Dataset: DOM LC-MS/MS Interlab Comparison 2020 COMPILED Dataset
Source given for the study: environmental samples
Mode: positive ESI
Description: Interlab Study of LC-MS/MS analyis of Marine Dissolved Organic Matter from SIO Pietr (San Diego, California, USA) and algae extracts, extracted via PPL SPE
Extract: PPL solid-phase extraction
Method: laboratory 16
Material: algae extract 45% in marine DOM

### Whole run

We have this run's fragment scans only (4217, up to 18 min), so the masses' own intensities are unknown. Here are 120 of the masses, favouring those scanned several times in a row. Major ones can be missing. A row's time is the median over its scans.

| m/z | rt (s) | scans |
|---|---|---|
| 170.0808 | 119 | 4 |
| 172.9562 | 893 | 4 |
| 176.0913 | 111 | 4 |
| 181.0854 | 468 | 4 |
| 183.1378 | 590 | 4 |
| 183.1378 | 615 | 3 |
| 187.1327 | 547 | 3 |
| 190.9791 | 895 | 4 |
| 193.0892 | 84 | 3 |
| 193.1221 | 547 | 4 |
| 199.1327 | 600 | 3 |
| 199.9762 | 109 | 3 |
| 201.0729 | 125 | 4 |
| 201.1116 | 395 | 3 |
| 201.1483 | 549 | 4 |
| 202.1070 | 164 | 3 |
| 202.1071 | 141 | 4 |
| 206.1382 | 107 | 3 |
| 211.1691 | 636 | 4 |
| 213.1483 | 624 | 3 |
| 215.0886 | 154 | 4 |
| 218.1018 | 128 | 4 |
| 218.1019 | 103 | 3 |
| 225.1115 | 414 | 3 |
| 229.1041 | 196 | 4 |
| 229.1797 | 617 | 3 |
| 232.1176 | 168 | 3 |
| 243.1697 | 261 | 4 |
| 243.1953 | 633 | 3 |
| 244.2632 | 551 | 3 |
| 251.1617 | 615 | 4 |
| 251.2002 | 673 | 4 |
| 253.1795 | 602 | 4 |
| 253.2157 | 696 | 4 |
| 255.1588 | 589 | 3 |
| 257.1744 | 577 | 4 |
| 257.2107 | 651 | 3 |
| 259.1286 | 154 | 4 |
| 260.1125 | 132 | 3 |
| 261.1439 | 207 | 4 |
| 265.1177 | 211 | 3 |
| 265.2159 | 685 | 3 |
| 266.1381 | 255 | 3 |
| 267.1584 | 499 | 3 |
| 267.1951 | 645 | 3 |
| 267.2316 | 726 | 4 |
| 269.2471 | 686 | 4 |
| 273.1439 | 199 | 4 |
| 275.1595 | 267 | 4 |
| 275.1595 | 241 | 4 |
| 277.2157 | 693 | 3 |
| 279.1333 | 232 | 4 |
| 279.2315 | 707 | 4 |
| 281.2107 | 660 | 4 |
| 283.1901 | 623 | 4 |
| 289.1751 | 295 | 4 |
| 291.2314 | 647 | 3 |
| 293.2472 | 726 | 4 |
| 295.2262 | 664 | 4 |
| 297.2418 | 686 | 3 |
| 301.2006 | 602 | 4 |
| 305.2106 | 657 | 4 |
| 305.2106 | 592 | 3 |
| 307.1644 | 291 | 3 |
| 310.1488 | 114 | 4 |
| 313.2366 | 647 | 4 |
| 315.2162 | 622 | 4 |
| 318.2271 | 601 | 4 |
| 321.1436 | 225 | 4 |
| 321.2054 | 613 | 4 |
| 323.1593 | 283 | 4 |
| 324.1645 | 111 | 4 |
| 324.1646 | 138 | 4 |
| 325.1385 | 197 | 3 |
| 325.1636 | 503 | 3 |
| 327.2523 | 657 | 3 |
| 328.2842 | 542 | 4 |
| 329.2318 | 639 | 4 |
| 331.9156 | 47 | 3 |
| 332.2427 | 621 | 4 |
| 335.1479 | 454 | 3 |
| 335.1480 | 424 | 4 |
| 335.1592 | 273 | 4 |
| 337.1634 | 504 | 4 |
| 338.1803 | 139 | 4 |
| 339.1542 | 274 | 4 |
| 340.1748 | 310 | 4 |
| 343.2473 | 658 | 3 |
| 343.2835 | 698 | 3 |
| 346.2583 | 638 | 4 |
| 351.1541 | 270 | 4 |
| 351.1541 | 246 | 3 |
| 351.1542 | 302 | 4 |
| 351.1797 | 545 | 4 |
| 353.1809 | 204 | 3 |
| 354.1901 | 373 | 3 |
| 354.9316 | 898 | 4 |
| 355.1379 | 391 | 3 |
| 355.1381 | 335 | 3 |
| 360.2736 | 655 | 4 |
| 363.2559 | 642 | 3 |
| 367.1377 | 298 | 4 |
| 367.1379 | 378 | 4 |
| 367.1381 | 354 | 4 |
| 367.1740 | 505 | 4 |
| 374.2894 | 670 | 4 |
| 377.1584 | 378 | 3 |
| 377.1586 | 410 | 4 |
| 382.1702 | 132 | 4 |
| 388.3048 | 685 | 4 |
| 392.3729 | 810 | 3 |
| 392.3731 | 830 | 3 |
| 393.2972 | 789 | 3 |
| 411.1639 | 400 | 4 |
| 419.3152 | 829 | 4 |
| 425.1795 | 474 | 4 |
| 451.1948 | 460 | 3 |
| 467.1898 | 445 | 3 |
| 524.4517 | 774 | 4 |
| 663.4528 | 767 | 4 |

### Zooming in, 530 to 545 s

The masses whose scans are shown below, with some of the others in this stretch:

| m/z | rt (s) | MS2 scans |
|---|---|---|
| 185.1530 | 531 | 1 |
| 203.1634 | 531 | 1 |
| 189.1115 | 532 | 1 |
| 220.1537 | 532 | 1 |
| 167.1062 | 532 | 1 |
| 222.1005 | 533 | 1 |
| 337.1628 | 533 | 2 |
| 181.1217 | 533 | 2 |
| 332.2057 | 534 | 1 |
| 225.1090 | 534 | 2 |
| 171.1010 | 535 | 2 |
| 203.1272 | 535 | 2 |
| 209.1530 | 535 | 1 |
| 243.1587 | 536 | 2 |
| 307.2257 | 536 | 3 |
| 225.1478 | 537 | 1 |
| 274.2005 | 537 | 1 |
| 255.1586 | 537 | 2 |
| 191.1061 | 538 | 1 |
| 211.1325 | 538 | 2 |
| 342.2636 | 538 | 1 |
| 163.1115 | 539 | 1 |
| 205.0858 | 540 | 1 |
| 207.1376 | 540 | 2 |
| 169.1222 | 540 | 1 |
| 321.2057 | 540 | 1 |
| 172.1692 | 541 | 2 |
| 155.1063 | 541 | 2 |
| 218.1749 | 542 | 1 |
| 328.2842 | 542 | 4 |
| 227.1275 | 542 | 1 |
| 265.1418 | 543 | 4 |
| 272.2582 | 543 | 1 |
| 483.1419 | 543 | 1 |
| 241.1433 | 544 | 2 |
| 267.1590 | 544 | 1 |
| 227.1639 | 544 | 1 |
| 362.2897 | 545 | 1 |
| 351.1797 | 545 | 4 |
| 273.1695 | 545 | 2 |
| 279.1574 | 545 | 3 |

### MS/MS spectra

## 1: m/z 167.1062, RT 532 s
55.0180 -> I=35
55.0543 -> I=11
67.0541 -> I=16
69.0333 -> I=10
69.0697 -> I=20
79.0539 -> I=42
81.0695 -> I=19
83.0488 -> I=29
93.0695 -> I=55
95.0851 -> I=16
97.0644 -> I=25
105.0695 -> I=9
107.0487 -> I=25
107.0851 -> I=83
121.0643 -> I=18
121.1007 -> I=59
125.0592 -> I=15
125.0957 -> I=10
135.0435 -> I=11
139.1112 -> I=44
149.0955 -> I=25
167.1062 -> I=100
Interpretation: Likely formula C10H14O2 ([M+H]+, ion C10H15O2+).
Assigned peaks: 55.0180 C3H3O+; 55.0543 C4H7+; 67.0541 C5H7+; 69.0333 C4H5O+; 69.0697 C5H9+; 79.0539 C6H7+; 81.0695 C6H9+; 83.0488 C5H7O+; 93.0695 C7H9+; 95.0851 C7H11+; 97.0644 C6H9O+; 105.0695 C8H9+; 107.0487 C7H7O+; 107.0851 C8H11+; 121.0643 C8H9O+; 121.1007 C9H13+; 125.0592 C7H9O2+; 125.0957 C8H13O+; 139.1112 C9H15O+; 149.0955 C10H13O+; 167.1062 precursor

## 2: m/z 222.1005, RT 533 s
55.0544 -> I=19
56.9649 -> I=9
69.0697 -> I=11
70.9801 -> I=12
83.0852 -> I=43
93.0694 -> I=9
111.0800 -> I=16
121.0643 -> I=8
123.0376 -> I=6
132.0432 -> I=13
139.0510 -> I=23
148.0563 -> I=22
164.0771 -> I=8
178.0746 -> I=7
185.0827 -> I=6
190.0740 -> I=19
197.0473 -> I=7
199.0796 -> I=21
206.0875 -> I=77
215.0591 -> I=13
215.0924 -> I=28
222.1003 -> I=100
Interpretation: Precursor loses CH4O to 190.0740. Small ions: 111.0800 C7H11O+, 93.0694 C7H9+, 83.0852 C6H11+, 69.0697 C5H9+, 55.0544 C4H7+. No confident formula. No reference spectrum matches.

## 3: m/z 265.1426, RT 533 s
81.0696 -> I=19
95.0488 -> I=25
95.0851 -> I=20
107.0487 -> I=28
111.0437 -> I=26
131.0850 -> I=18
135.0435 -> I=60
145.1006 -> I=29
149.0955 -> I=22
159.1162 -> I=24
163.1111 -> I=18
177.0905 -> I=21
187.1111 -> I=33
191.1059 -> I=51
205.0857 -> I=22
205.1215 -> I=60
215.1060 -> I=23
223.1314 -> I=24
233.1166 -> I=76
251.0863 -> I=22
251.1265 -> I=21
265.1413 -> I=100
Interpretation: Ion formula C15H21O4+; adduct and structure open.
Assigned peaks: 81.0696 C6H9+; 95.0488 C6H7O+; 95.0851 C7H11+; 107.0487 C7H7O+; 111.0437 C6H7O2+; 131.0850 C10H11+; 135.0435 C8H7O2+; 145.1006 C11H13+; 149.0955 C10H13O+; 159.1162 C12H15+; 163.1111 C11H15O+; 177.0905 C11H13O2+; 187.1111 C13H15O+; 191.1059 C12H15O2+; 205.0857 C12H13O3+; 205.1215 C13H17O2+; 215.1060 C14H15O2+; 223.1314 C13H19O3+; 233.1166 C14H17O3+; 251.1265 C14H19O4+; 265.1413 precursor

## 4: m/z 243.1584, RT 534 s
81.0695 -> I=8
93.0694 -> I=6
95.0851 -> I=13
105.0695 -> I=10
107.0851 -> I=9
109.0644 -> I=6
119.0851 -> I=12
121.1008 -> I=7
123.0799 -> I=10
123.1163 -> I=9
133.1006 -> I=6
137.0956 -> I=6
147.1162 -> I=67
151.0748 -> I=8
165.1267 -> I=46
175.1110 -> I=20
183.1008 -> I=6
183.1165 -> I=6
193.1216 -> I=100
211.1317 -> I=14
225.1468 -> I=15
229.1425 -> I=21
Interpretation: Ion formula C13H23O4+; adduct and structure open.
Assigned peaks: 81.0695 C6H9+; 93.0694 C7H9+; 95.0851 C7H11+; 105.0695 C8H9+; 107.0851 C8H11+; 109.0644 C7H9O+; 119.0851 C9H11+; 121.1008 C9H13+; 123.0799 C8H11O+; 123.1163 C9H15+; 133.1006 C10H13+; 137.0956 C9H13O+; 147.1162 C11H15+; 165.1267 C11H17O+; 175.1110 C12H15O+; 183.1008 C10H15O3+; 193.1216 C12H17O2+; 211.1317 C12H19O3+; 229.1425 C12H21O4+

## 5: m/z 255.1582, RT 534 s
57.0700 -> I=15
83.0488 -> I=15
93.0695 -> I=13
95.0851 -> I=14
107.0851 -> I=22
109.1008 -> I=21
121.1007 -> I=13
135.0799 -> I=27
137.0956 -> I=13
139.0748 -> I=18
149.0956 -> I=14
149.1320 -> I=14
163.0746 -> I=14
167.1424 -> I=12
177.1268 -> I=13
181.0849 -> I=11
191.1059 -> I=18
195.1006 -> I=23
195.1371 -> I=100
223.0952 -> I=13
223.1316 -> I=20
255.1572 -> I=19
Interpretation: Likely formula C14H22O4 ([M+H]+, ion C14H23O4+).
Assigned peaks: 57.0700 C4H9+; 83.0488 C5H7O+; 93.0695 C7H9+; 95.0851 C7H11+; 107.0851 C8H11+; 109.1008 C8H13+; 121.1007 C9H13+; 135.0799 C9H11O+; 137.0956 C9H13O+; 139.0748 C8H11O2+; 149.0956 C10H13O+; 149.1320 C11H17+; 167.1424 C11H19O+; 177.1268 C12H17O+; 181.0849 C10H13O3+; 191.1059 C12H15O2+; 195.1006 C11H15O3+; 195.1371 C12H19O2+; 223.1316 C13H19O3+; 255.1572 precursor

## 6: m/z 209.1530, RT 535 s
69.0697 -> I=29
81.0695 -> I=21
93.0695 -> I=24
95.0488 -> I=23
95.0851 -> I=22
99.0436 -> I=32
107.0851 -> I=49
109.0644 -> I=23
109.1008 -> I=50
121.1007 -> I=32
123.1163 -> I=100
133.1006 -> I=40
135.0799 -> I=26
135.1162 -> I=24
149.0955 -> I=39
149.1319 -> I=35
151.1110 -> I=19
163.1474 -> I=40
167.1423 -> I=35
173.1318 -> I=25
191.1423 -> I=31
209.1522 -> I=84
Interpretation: Ion formula C13H21O2+; adduct and structure open.
Assigned peaks: 69.0697 C5H9+; 81.0695 C6H9+; 93.0695 C7H9+; 95.0488 C6H7O+; 95.0851 C7H11+; 99.0436 C5H7O2+; 107.0851 C8H11+; 109.0644 C7H9O+; 109.1008 C8H13+; 121.1007 C9H13+; 123.1163 C9H15+; 133.1006 C10H13+; 135.0799 C9H11O+; 135.1162 C10H15+; 149.0955 C10H13O+; 149.1319 C11H17+; 151.1110 C10H15O+; 163.1474 C12H19+; 167.1423 C11H19O+; 173.1318 C13H17+; 191.1423 C13H19O+; 209.1522 precursor

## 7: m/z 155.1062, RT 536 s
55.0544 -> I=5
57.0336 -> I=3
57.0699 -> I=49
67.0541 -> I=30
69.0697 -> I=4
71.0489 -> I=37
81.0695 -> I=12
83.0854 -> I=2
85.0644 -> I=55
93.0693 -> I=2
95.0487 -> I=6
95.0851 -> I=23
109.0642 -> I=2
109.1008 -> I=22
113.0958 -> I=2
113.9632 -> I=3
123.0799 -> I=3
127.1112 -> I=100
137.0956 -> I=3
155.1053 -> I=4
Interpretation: Ion formula C9H15O2+; adduct and structure open.
Assigned peaks: 55.0544 C4H7+; 57.0699 C4H9+; 67.0541 C5H7+; 69.0697 C5H9+; 71.0489 C4H7O+; 81.0695 C6H9+; 85.0644 C5H9O+; 95.0487 C6H7O+; 95.0851 C7H11+; 109.1008 C8H13+; 127.1112 C8H15O+; 155.1053 precursor

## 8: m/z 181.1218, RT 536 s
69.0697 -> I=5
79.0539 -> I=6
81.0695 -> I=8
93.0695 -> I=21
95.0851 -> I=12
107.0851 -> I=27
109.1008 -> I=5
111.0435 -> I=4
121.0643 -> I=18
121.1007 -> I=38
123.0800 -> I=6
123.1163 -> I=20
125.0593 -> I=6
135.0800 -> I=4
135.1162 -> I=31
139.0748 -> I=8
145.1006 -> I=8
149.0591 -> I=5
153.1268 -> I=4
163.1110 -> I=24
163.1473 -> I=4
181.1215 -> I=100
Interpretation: Level 2: Dihydroactinidiolide | C11H16O2 | [M+H]+ | CC1(C)CCCC2(C)OC(=O)C=C12.
Assigned peaks: 69.0697 C5H9+; 79.0539 C6H7+; 81.0695 C6H9+; 93.0695 C7H9+; 95.0851 C7H11+; 107.0851 C8H11+; 109.1008 C8H13+; 111.0435 C6H7O2+; 121.0643 C8H9O+; 121.1007 C9H13+; 123.0800 C8H11O+; 125.0593 C7H9O2+; 135.1162 C10H15+; 139.0748 C8H11O2+; 145.1006 C11H13+; 153.1268 C10H17O+; 163.1110 C11H15O+; 181.1215 precursor

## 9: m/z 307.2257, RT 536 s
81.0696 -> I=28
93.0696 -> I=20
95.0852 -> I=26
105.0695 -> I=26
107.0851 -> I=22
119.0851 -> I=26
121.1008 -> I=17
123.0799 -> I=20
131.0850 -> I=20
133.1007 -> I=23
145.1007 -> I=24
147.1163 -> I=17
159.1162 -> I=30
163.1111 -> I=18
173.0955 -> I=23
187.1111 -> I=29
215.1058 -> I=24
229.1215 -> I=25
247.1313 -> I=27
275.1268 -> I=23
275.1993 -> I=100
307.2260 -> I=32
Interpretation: Ion formula C19H31O3+; adduct and structure open.
Assigned peaks: 81.0696 C6H9+; 93.0696 C7H9+; 95.0852 C7H11+; 105.0695 C8H9+; 107.0851 C8H11+; 119.0851 C9H11+; 121.1008 C9H13+; 123.0799 C8H11O+; 131.0850 C10H11+; 133.1007 C10H13+; 145.1007 C11H13+; 147.1163 C11H15+; 159.1162 C12H15+; 163.1111 C11H15O+; 275.1993 C18H27O2+; 307.2260 precursor

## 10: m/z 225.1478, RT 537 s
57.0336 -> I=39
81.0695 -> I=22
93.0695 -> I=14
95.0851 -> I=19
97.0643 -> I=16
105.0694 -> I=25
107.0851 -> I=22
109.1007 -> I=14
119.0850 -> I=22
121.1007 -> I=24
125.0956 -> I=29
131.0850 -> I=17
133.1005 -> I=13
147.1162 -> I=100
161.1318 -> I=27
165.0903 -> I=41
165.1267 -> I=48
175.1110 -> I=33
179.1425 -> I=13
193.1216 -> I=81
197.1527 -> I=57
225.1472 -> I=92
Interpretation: Ion formula C13H21O3+; adduct and structure open.
Assigned peaks: 57.0336 C3H5O+; 81.0695 C6H9+; 93.0695 C7H9+; 95.0851 C7H11+; 97.0643 C6H9O+; 105.0694 C8H9+; 107.0851 C8H11+; 109.1007 C8H13+; 119.0850 C9H11+; 121.1007 C9H13+; 125.0956 C8H13O+; 131.0850 C10H11+; 133.1005 C10H13+; 147.1162 C11H15+; 161.1318 C12H17+; 165.0903 C10H13O2+; 165.1267 C11H17O+; 175.1110 C12H15O+; 179.1425 C12H19O+; 193.1216 C12H17O2+; 197.1527 C12H21O2+; 225.1472 precursor

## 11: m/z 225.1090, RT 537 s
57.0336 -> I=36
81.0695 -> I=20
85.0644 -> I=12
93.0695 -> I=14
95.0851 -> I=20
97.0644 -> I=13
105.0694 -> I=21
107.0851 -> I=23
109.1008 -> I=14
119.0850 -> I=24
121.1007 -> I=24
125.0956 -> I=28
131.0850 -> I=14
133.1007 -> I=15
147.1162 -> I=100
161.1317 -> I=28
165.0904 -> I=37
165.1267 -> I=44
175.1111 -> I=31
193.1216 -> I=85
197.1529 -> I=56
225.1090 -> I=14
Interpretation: Likely formula C10H18O4 ([M+Na]+, ion C10H18NaO4+).
Assigned peaks: 57.0336 C3H5O+; 81.0695 C6H9+; 85.0644 C5H9O+; 93.0695 C7H9+; 95.0851 C7H11+; 97.0644 C6H9O+; 105.0694 C8H9+; 107.0851 C8H11+; 109.1008 C8H13+; 119.0850 C9H11+; 121.1007 C9H13+; 125.0956 C8H13O+; 131.0850 C10H11+; 133.1007 C10H13+; 165.0904 C10H13O2+; 225.1090 precursor

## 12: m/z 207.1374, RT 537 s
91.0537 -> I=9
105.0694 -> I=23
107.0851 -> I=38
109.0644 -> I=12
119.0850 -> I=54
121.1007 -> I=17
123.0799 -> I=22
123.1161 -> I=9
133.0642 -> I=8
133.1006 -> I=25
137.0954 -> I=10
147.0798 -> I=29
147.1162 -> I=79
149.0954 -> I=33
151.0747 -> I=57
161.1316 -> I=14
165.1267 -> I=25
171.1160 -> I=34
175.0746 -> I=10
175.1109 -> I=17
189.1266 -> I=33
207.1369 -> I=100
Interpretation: Ion formula C13H19O2+; adduct and structure open.
Assigned peaks: 91.0537 C7H7+; 105.0694 C8H9+; 107.0851 C8H11+; 109.0644 C7H9O+; 119.0850 C9H11+; 121.1007 C9H13+; 123.0799 C8H11O+; 123.1161 C9H15+; 133.0642 C9H9O+; 133.1006 C10H13+; 137.0954 C9H13O+; 147.0798 C10H11O+; 147.1162 C11H15+; 149.0954 C10H13O+; 151.0747 C9H11O2+; 161.1316 C12H17+; 165.1267 C11H17O+; 171.1160 C13H15+; 175.1109 C12H15O+; 189.1266 C13H17O+; 207.1369 precursor

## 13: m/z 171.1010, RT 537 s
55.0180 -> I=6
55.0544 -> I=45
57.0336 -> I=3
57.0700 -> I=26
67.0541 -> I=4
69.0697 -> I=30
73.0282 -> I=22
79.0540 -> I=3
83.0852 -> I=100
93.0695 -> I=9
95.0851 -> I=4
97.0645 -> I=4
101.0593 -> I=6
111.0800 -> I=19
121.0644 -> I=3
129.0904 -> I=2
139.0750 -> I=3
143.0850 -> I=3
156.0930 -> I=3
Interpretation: Ion formula C9H15O3+; adduct and structure open.
Assigned peaks: 55.0180 C3H3O+; 55.0544 C4H7+; 57.0700 C4H9+; 69.0697 C5H9+; 73.0282 C3H5O2+; 83.0852 C6H11+; 93.0695 C7H9+; 101.0593 C5H9O2+; 111.0800 C7H11O+

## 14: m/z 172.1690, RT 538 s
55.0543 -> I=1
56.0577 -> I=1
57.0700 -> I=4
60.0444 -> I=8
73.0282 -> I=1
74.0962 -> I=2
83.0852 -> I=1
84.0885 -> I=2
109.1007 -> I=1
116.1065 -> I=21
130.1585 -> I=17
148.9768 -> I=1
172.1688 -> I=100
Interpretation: Likely N,N-Dibutylacetamide, CCCCN(CCCC)C(C)=O (C10H21NO, [M+H]+).
Candidates for C10H21NO [M+H]+, with the chance of each: 0.71 N,N-Dibutylacetamide, CCCCN(CCCC)C(C)=O; 0.29 not listed
Assigned peaks: 57.0700 C4H9+; 60.0444 C2H6NO+; 74.0962 C4H12N+; 83.0852 C6H11+; 116.1065 C6H14NO+; 130.1585 C8H20N+; 172.1688 precursor

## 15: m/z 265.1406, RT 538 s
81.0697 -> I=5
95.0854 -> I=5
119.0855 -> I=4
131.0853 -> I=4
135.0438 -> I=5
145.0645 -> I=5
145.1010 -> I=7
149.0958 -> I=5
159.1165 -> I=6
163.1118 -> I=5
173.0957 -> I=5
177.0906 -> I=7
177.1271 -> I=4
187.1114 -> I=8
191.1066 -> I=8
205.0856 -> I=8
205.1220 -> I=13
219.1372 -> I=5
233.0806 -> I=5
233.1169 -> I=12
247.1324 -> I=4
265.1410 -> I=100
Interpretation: Small ions: 95.0854 C7H11+, 81.0697 C6H9+. No confident formula. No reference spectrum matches.

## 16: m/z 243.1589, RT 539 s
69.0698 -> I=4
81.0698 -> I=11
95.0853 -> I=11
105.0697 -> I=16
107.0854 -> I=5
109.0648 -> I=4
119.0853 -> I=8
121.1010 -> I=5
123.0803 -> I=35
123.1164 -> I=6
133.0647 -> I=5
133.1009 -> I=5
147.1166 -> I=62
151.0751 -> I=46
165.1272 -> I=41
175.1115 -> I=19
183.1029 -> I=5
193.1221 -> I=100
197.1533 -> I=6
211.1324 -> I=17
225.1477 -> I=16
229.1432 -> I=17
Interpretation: Ion formula C13H23O4+; adduct and structure open.
Assigned peaks: 69.0698 C5H9+; 81.0698 C6H9+; 95.0853 C7H11+; 105.0697 C8H9+; 107.0854 C8H11+; 109.0648 C7H9O+; 119.0853 C9H11+; 121.1010 C9H13+; 123.0803 C8H11O+; 123.1164 C9H15+; 133.0647 C9H9O+; 133.1009 C10H13+; 147.1166 C11H15+; 165.1272 C11H17O+; 175.1115 C12H15O+; 193.1221 C12H17O2+; 197.1533 C12H21O2+; 211.1324 C12H19O3+; 225.1477 C13H21O3+; 229.1432 C12H21O4+

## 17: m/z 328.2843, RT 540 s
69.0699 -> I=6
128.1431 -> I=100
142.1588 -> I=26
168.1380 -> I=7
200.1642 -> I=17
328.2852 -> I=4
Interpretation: Ion formula C19H38NO3+; adduct and structure open.
Assigned peaks: 69.0699 C5H9+; 128.1431 C8H18N+; 142.1588 C9H20N+; 168.1380 C10H18NO+; 200.1642 C11H22NO2+; 328.2852 precursor

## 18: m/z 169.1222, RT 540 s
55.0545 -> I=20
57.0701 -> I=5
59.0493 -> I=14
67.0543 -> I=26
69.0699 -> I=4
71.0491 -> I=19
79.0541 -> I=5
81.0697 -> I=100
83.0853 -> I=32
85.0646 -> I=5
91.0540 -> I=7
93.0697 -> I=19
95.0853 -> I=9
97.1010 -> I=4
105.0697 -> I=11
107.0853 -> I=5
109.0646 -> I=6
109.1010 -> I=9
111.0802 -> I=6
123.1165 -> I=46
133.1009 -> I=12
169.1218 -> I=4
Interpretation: Ion formula C10H17O2+; adduct and structure open. Possibly formed in the source.
Assigned peaks: 55.0545 C4H7+; 57.0701 C4H9+; 59.0493 C3H7O+; 67.0543 C5H7+; 71.0491 C4H7O+; 79.0541 C6H7+; 81.0697 C6H9+; 83.0853 C6H11+; 85.0646 C5H9O+; 91.0540 C7H7+; 93.0697 C7H9+; 95.0853 C7H11+; 105.0697 C8H9+; 107.0853 C8H11+; 109.0646 C7H9O+; 109.1010 C8H13+; 111.0802 C7H11O+; 123.1165 C9H15+; 133.1009 C10H13+; 169.1218 precursor

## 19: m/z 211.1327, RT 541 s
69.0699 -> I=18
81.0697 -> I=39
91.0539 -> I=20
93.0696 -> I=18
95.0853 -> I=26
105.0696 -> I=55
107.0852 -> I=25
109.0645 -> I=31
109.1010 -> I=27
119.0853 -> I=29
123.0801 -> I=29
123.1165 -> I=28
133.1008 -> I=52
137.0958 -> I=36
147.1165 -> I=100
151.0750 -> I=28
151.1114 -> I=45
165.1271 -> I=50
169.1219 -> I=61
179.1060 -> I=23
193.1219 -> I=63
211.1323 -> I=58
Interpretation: Ion formula C12H19O3+; adduct and structure open.
Assigned peaks: 69.0699 C5H9+; 81.0697 C6H9+; 91.0539 C7H7+; 93.0696 C7H9+; 95.0853 C7H11+; 105.0696 C8H9+; 107.0852 C8H11+; 109.0645 C7H9O+; 109.1010 C8H13+; 119.0853 C9H11+; 123.0801 C8H11O+; 123.1165 C9H15+; 133.1008 C10H13+; 137.0958 C9H13O+; 147.1165 C11H15+; 151.0750 C9H11O2+; 151.1114 C10H15O+; 165.1271 C11H17O+; 169.1219 C10H17O2+; 179.1060 C11H15O2+; 193.1219 C12H17O2+; 211.1323 precursor

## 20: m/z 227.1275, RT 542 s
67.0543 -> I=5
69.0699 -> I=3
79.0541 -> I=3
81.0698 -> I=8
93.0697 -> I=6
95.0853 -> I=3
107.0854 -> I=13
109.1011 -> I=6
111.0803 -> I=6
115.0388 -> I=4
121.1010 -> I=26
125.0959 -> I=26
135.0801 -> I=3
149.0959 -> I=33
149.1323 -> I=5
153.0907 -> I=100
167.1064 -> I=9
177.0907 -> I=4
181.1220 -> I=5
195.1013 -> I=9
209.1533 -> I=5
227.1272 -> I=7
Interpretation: Likely formula C12H18O4 ([M+H]+, ion C12H19O4+).
Assigned peaks: 67.0543 C5H7+; 81.0698 C6H9+; 93.0697 C7H9+; 107.0854 C8H11+; 109.1011 C8H13+; 111.0803 C7H11O+; 121.1010 C9H13+; 125.0959 C8H13O+; 149.0959 C10H13O+; 149.1323 C11H17+; 153.0907 C9H13O2+; 167.1064 C10H15O2+; 181.1220 C11H17O2+; 195.1013 C11H15O3+; 227.1272 precursor

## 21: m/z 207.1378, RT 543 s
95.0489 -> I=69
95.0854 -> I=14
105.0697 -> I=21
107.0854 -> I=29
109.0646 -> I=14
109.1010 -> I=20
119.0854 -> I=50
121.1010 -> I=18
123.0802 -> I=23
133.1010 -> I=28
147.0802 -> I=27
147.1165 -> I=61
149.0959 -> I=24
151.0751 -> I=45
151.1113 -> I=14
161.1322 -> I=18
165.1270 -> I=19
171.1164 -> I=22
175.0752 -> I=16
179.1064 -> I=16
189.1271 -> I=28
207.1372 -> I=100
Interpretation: Ion formula C13H19O2+; adduct and structure open.
Assigned peaks: 95.0489 C6H7O+; 95.0854 C7H11+; 105.0697 C8H9+; 107.0854 C8H11+; 109.0646 C7H9O+; 109.1010 C8H13+; 119.0854 C9H11+; 121.1010 C9H13+; 123.0802 C8H11O+; 133.1010 C10H13+; 147.0802 C10H11O+; 147.1165 C11H15+; 149.0959 C10H13O+; 151.0751 C9H11O2+; 151.1113 C10H15O+; 161.1322 C12H17+; 165.1270 C11H17O+; 171.1164 C13H15+; 179.1064 C11H15O2+; 189.1271 C13H17O+; 207.1372 precursor

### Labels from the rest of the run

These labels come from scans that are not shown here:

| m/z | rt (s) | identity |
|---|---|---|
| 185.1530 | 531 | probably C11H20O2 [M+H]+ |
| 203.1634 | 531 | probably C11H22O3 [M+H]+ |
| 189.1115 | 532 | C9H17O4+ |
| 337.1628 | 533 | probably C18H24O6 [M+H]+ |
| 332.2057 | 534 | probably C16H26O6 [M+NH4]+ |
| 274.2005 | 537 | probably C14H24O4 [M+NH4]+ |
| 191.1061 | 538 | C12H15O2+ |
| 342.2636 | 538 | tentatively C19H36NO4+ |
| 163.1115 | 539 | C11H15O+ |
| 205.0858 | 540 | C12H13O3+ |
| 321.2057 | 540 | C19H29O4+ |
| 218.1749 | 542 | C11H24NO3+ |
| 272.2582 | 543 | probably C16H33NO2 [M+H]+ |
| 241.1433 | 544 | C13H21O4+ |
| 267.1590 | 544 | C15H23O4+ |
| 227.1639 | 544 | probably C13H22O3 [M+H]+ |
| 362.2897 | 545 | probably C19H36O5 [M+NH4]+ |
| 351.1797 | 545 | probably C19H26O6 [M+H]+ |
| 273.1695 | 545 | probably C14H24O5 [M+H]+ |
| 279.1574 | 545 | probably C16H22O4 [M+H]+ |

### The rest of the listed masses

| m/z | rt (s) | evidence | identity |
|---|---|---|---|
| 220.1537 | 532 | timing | probably [M+NH4]+ of the molecule that gives 225.1090 (C10H18O4) |
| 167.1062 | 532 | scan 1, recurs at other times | probably C10H14O2 [M+H]+ (perhaps background, or a peak's tail) |
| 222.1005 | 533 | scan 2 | not assigned |
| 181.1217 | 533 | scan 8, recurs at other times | putatively Dihydroactinidiolide, C11H16O2 [M+H]+ (perhaps background, or a peak's tail) |
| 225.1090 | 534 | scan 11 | probably C10H18O4 [M+Na]+ |
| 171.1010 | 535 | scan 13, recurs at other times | C9H15O3+ (perhaps background, or a peak's tail) |
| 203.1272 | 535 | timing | probably [M+H]+ of the molecule that gives 225.1090 (C10H18O4) |
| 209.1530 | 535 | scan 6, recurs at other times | C13H21O2+ (perhaps background, or a peak's tail) |
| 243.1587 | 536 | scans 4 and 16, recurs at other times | C13H23O4+ (perhaps background, or a peak's tail) |
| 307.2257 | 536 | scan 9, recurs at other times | C19H31O3+ (perhaps background, or a peak's tail) |
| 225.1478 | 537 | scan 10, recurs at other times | C13H21O3+ (perhaps background, or a peak's tail) |
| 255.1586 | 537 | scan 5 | probably C14H22O4 [M+H]+ |
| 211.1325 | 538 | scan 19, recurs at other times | C12H19O3+ (perhaps background, or a peak's tail) |
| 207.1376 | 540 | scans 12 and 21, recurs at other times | C13H19O2+ (perhaps background, or a peak's tail) |
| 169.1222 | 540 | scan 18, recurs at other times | C10H17O2+ (perhaps background, or a peak's tail) |
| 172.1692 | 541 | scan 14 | likely N,N-Dibutylacetamide, C10H21NO [M+H]+, usually a lab contaminant |
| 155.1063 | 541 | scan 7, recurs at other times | C9H15O2+ (perhaps background, or a peak's tail) |
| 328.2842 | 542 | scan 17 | C19H38NO3+ |
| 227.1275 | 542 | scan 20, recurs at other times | probably C12H18O4 [M+H]+ (perhaps background, or a peak's tail) |
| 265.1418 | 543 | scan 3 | C15H21O4+ |
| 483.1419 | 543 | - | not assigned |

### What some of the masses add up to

- At 534 s, 3 masses probably come from one molecule, C10H18O4: 225.1090 [M+Na]+, 203.1272 [M+H]+ and 220.1537 [M+NH4]+.